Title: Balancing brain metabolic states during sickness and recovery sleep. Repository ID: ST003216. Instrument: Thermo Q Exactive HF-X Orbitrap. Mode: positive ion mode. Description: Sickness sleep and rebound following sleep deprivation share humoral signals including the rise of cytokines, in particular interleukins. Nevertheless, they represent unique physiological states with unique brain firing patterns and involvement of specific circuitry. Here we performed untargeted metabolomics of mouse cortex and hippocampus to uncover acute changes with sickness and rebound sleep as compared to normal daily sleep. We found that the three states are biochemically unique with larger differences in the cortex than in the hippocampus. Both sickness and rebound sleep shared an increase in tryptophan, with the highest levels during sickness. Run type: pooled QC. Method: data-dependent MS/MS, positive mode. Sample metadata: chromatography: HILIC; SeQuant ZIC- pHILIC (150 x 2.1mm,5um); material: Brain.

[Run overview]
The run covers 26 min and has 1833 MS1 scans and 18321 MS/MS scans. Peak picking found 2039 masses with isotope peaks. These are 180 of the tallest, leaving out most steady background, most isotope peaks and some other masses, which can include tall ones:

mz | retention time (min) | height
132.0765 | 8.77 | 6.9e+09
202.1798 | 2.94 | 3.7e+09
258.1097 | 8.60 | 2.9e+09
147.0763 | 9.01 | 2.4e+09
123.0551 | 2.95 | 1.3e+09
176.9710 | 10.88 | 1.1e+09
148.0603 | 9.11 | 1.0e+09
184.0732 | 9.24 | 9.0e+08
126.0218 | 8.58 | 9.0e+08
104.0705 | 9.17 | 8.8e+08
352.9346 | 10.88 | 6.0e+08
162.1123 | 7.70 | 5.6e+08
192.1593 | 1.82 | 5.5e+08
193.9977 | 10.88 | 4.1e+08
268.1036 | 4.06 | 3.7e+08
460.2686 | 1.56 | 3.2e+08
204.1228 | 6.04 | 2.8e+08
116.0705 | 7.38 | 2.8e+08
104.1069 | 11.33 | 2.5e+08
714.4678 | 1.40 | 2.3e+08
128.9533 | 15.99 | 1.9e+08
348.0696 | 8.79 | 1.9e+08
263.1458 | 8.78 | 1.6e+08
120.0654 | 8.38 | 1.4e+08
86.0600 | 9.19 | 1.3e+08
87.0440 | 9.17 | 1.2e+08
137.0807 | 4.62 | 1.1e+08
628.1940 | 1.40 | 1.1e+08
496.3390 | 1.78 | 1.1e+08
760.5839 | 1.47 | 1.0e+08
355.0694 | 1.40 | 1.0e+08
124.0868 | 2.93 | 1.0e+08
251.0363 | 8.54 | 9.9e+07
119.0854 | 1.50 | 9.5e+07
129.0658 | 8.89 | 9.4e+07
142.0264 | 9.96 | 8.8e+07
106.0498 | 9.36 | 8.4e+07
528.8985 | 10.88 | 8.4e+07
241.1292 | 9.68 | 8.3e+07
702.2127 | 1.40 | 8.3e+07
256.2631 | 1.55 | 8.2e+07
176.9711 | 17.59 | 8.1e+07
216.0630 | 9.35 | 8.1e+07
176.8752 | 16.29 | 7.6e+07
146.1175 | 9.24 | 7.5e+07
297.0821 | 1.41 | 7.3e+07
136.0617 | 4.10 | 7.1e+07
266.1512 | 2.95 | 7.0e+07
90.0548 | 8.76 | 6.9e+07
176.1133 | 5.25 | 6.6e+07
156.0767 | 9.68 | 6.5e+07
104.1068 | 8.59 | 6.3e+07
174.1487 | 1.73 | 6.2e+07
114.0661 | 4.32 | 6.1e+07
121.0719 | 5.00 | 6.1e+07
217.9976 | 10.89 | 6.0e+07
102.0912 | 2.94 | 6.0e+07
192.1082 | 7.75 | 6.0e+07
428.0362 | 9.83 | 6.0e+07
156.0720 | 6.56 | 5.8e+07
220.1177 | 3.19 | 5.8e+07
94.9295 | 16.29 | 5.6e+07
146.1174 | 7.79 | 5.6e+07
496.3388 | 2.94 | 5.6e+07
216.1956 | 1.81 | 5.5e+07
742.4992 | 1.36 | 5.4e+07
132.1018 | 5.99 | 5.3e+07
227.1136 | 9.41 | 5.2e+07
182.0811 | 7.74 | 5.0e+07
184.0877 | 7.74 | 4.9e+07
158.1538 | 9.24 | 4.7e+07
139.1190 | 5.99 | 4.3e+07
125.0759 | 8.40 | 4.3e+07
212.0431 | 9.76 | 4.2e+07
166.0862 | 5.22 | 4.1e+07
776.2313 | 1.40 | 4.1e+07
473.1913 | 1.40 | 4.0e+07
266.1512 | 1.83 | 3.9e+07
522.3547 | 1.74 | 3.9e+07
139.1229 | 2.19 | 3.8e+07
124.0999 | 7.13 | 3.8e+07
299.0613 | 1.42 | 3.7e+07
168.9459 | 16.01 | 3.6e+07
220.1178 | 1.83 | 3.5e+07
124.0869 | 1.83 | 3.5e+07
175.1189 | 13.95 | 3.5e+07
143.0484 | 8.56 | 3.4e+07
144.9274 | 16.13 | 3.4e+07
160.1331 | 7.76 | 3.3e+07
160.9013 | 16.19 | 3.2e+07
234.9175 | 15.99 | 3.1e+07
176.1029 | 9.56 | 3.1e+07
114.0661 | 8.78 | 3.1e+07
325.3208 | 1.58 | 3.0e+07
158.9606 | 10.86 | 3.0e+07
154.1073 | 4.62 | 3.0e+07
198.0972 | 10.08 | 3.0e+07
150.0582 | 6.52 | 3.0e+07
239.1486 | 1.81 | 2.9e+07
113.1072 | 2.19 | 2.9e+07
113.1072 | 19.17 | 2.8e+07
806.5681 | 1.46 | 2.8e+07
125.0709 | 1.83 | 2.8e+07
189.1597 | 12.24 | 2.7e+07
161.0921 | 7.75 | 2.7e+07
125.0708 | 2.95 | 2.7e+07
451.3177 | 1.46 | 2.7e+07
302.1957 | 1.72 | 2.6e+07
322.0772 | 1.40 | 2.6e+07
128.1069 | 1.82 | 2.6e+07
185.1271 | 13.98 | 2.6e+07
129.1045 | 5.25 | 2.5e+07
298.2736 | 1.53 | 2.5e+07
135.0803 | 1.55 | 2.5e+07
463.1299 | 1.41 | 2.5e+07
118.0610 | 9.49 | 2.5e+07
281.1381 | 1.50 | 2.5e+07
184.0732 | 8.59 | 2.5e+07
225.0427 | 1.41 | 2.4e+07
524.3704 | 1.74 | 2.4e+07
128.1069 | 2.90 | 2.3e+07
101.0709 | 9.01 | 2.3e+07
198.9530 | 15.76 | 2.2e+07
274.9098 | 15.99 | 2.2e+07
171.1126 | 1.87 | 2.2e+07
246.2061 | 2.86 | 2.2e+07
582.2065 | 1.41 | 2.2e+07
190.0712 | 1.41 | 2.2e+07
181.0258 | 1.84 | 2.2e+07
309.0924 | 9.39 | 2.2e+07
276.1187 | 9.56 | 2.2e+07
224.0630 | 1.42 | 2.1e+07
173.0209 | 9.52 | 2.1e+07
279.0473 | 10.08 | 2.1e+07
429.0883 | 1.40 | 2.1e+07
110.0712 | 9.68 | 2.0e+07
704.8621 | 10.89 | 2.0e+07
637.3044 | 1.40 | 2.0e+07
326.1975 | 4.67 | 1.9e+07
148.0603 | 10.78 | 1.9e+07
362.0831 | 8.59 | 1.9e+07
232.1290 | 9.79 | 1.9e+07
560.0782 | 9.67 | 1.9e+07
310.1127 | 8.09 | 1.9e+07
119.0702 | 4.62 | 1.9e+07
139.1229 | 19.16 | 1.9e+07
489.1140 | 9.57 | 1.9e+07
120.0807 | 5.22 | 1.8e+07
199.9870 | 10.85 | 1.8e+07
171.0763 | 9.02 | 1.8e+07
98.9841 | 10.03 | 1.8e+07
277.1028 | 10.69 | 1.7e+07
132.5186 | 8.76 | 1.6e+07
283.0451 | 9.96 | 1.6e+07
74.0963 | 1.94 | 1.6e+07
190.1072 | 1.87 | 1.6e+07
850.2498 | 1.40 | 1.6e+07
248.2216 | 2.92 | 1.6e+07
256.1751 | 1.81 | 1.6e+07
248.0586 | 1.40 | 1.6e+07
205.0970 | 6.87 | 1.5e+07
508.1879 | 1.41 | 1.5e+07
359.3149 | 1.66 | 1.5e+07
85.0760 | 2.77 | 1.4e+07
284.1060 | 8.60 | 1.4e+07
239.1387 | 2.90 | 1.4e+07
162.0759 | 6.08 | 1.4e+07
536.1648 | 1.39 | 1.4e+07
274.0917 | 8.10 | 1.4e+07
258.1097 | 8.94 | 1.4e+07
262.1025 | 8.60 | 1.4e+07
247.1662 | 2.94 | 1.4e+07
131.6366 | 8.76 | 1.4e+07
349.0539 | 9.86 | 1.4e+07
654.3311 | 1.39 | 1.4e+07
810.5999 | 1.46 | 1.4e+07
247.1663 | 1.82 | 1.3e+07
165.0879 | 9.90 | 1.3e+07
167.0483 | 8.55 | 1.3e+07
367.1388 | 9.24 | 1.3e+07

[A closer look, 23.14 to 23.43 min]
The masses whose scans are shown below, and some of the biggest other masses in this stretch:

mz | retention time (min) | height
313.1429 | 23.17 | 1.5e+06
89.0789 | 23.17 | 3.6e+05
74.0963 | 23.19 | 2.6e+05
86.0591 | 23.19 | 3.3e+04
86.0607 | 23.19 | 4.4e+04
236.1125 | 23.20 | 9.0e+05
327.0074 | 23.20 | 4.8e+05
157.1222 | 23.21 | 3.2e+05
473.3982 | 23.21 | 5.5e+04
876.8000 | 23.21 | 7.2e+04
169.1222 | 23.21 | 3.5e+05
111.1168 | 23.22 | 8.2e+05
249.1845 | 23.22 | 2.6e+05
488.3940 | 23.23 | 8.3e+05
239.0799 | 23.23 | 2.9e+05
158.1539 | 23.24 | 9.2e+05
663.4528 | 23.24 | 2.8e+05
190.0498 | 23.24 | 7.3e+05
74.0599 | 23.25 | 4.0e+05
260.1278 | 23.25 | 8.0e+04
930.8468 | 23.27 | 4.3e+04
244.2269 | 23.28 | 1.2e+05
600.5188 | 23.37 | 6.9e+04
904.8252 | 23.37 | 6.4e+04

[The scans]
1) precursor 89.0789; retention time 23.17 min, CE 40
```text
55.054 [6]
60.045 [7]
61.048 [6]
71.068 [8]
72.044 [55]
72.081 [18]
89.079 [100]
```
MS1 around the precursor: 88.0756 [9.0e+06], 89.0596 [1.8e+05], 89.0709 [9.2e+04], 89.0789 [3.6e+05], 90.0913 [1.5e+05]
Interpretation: Mass differences fit H2O to 71.068, C2H4 to 61.048.

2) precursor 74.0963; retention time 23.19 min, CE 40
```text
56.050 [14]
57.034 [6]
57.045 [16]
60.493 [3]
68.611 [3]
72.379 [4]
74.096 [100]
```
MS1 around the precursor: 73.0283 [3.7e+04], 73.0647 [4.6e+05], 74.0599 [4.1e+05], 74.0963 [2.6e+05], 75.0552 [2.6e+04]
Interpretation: Tentative composition C4H12N+. The spectrum may be mixed.

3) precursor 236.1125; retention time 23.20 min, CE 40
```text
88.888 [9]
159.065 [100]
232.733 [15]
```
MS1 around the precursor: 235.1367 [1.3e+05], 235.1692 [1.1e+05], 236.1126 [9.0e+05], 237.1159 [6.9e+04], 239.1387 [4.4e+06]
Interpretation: Tentatively triacetin, CC(=O)OCC(COC(C)=O)OC(C)=O or a related isomer (C9H14O6, [M+NH4]+).
Peaks: 159.065 C7H11O4+ (C2H7NO2 lost)
Possible structures for C9H14O6 [M+NH4]+ (probability): triacetin, CC(=O)OCC(COC(C)=O)OC(C)=O: 0.41; none of these: 0.59

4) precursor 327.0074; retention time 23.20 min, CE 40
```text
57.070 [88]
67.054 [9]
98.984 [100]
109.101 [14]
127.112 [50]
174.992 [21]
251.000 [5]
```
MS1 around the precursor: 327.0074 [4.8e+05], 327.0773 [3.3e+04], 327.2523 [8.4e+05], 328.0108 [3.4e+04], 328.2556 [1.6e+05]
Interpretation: Tentative composition C9H19Cl3O4P+. The spectrum may be mixed.
Peaks: 57.070 C4H9+; 67.054 C5H7+; 109.101 C8H13+; 127.112 C8H15O+

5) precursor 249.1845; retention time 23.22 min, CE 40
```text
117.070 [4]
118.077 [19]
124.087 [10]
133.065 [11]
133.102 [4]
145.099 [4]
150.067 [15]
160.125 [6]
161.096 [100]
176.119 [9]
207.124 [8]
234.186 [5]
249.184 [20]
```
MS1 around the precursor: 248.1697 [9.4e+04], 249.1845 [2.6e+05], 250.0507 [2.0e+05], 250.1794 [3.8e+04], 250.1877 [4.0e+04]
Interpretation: Ion C16H25O2+, likely [M+H]+ of C16H24O2; structure open. Class: Organooxygen compounds.
Peaks: 118.077 C9H10+•; 133.065 C9H9O+ (C7H16O lost); 133.102 C10H13+ (C6H12O2 lost); 150.067 C9H10O2+•; 161.096 C11H13O+ (C5H12O lost); 249.184 precursor

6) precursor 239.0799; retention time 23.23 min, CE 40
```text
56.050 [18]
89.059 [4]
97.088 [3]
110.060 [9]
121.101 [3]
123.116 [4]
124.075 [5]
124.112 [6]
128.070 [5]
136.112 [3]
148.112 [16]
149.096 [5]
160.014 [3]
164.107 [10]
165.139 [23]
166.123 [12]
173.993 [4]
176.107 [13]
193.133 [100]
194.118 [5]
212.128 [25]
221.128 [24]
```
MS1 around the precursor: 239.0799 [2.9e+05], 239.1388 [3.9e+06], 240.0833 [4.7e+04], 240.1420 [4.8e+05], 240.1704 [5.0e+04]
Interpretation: Low-mass fragments fit 110.060 C6H8NO+, 56.050 C3H6N+. The spectrum may be mixed.

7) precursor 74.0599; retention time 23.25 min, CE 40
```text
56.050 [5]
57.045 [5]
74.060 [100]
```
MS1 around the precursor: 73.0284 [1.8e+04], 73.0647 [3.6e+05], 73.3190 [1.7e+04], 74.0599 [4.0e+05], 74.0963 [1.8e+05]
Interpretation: Ion C3H8NO+, likely [M+H]+ of C3H7NO; structure open.
Peaks: 56.050 C3H6N+ (H2O lost); 74.060 precursor
Possible structures for C3H7NO [M+H]+ (probability): N-Methylacetamide, CNC(C)=O: 0.09; Dimethylformamide, CN(C)C=O: 0.08; Oxazolidine, C1COCN1: 0.05; Acetone oxime, CC(C)=NO: 0.05; Propanamide, CCC(N)=O: 0.04; none of these: 0.69

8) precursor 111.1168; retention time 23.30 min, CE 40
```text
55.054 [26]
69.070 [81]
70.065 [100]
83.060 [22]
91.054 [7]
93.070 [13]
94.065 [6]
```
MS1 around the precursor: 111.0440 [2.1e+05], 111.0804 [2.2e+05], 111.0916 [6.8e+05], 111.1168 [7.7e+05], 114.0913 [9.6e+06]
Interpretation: Mass differences fit C3H6 to 69.070. Low-mass fragments fit 69.070 C5H9+, 55.054 C4H7+. The spectrum may be mixed.

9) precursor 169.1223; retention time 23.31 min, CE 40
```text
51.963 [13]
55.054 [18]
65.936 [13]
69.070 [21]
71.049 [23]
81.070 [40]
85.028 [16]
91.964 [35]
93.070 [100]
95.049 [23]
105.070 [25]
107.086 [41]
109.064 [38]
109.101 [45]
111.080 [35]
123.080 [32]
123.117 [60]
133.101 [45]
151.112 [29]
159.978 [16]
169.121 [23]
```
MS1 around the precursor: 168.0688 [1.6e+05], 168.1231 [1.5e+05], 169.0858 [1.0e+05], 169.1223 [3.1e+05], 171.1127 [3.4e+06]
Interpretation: Ion C10H17O2+, likely [M+H]+ of C10H16O2; structure open. Class: Lactones.
Peaks: 55.054 C4H7+ (C6H10O2 lost); 69.070 C5H9+ (C5H8O2 lost); 71.049 C4H7O+ (C6H10O lost); 81.070 C6H9+ (C4H8O2 lost); 85.028 C4H5O2+ (C6H12 lost); 93.070 C7H9+ (C3H8O2 lost); 95.049 C6H7O+ (C4H10O lost); 105.070 C8H9+; 107.086 C8H11+ (C2H6O2 lost); 109.064 C7H9O+ (C3H8O lost); 109.101 C8H13+ (C2H4O2 lost); 111.080 C7H11O+ (C3H6O lost); 123.080 C8H11O+ (C2H6O lost); 123.117 C9H15+ (CH2O2 lost); 133.101 C10H13+ (2 H2O lost); 151.112 C10H15O+ (H2O lost); 169.121 precursor

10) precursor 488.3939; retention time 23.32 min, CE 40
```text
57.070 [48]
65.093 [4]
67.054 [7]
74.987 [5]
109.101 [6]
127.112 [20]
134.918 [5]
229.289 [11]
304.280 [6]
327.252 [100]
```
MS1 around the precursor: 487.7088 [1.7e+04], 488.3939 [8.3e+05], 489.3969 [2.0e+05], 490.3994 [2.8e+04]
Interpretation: Composition C27H54NO6+; not identified further. Class: Glycerolipids.
Peaks: 57.070 C4H9+; 67.054 C5H7+; 109.101 C8H13+; 127.112 C8H15O+; 327.252 C19H35O4+ (C8H19NO2 lost)

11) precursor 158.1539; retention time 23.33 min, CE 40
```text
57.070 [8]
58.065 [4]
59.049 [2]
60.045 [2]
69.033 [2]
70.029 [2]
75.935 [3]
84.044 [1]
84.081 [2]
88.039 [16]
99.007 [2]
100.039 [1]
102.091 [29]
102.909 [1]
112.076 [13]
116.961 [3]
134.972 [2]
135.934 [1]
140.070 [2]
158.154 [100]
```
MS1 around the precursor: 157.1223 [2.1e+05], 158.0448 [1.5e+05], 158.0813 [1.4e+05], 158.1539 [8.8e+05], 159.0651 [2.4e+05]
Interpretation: Tentative composition C9H20NO+.
Peaks: 57.070 C4H9+ (C5H11NO lost); 58.065 C3H8N+ (C6H12O lost); 59.049 C3H7O+ (C6H13N lost); 60.045 C2H6NO+ (C7H14 lost); 69.033 C4H5O+; 84.081 C5H10N+ (C4H10O lost); 102.091 C5H12NO+ (C4H8 lost); 158.154 precursor

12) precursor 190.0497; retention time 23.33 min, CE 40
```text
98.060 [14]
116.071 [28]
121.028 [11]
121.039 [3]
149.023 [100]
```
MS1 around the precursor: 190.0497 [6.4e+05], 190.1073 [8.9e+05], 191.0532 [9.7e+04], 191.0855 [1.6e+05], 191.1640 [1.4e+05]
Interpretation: Tentative composition C10H8NO3+. The spectrum may be mixed.
Peaks: 121.028 C7H5O2+ (C3H3NO lost); 149.023 C8H5O3+ (C2H3N lost)

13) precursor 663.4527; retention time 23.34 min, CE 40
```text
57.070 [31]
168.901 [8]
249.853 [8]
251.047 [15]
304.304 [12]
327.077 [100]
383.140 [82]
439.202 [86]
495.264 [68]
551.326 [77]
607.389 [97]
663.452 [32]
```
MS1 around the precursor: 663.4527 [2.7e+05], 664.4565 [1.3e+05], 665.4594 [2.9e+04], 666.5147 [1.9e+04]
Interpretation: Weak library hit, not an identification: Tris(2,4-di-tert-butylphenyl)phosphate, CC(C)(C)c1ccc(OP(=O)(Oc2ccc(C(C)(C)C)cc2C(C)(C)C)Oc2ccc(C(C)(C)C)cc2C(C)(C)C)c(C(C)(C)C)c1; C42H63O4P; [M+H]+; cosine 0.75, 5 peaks. Tentative formulas, best first: C42H64O4P+ 0.79. The first would be C42H63O4P as [M+H]+. Assuming C42H64O4P+: fragments: 607.389 C38H56O4P+, 551.326 C34H48O4P+, 495.264 C30H40O4P+, 439.202 C26H32O4P+, 383.140 C22H24O4P+, 327.077 C18H16O4P+, 251.047 C12H12O4P+, 57.070 C4H9+. Mass differences fit C4H8 to 607.389.

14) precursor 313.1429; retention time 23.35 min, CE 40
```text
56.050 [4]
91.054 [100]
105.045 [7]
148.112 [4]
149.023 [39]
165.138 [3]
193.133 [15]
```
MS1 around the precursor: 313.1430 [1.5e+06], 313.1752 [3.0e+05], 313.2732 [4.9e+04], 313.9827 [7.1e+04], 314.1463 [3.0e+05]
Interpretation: Low-mass fragments fit 105.045 C6H5N2+, 91.054 C7H7+. Possible markers: 91.054 (benzyl or tropylium).

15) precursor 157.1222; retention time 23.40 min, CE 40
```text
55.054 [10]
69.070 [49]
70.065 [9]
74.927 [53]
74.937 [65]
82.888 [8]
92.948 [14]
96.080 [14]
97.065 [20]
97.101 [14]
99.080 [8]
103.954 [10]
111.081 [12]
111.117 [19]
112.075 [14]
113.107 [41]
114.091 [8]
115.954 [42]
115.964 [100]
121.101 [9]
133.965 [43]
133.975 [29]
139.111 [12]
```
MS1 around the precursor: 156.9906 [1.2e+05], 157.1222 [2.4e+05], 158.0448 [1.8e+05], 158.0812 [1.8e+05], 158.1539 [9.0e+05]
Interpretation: Ion C9H17O2+, likely [M+H]+ of C9H16O2; structure open. Much of the strong signal is not assigned to this ion. The spectrum may be mixed.

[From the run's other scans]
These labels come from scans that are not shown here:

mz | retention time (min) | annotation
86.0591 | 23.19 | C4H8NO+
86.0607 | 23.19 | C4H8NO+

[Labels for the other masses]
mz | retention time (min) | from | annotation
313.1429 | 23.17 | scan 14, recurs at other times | unassigned (perhaps background, or a peak's tail)
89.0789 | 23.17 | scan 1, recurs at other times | unassigned (perhaps background, or a peak's tail)
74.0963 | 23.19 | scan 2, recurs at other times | tentatively C4H12N+ (the spectrum may be mixed) (perhaps background, or a peak's tail)
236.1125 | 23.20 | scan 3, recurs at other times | tentatively triacetin or an isomer, C9H14O6 [M+NH4]+ (perhaps background, or a peak's tail)
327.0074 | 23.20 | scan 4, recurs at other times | tentatively C9H19Cl3O4P+ (the spectrum may be mixed) (perhaps background, or a peak's tail)
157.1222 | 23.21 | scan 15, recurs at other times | probably C9H16O2 [M+H]+ (the spectrum may be mixed) (perhaps background, or a peak's tail)
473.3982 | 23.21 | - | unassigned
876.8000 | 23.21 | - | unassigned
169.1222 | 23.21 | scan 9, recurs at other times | probably C10H16O2 [M+H]+ (perhaps background, or a peak's tail)
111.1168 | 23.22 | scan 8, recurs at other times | unassigned (perhaps background, or a peak's tail)
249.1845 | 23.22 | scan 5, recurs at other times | probably C16H24O2 [M+H]+ (perhaps background, or a peak's tail)
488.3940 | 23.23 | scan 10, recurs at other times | C27H54NO6+ (perhaps background, or a peak's tail)
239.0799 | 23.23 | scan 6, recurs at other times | unassigned (perhaps background, or a peak's tail)
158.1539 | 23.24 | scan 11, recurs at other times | tentatively C9H20NO+ (perhaps background, or a peak's tail)
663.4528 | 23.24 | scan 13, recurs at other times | unassigned (perhaps background, or a peak's tail)
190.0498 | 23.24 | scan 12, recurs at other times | tentatively C10H8NO3+ (the spectrum may be mixed) (perhaps background, or a peak's tail)
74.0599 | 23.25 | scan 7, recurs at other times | probably C3H7NO [M+H]+ (perhaps background, or a peak's tail)
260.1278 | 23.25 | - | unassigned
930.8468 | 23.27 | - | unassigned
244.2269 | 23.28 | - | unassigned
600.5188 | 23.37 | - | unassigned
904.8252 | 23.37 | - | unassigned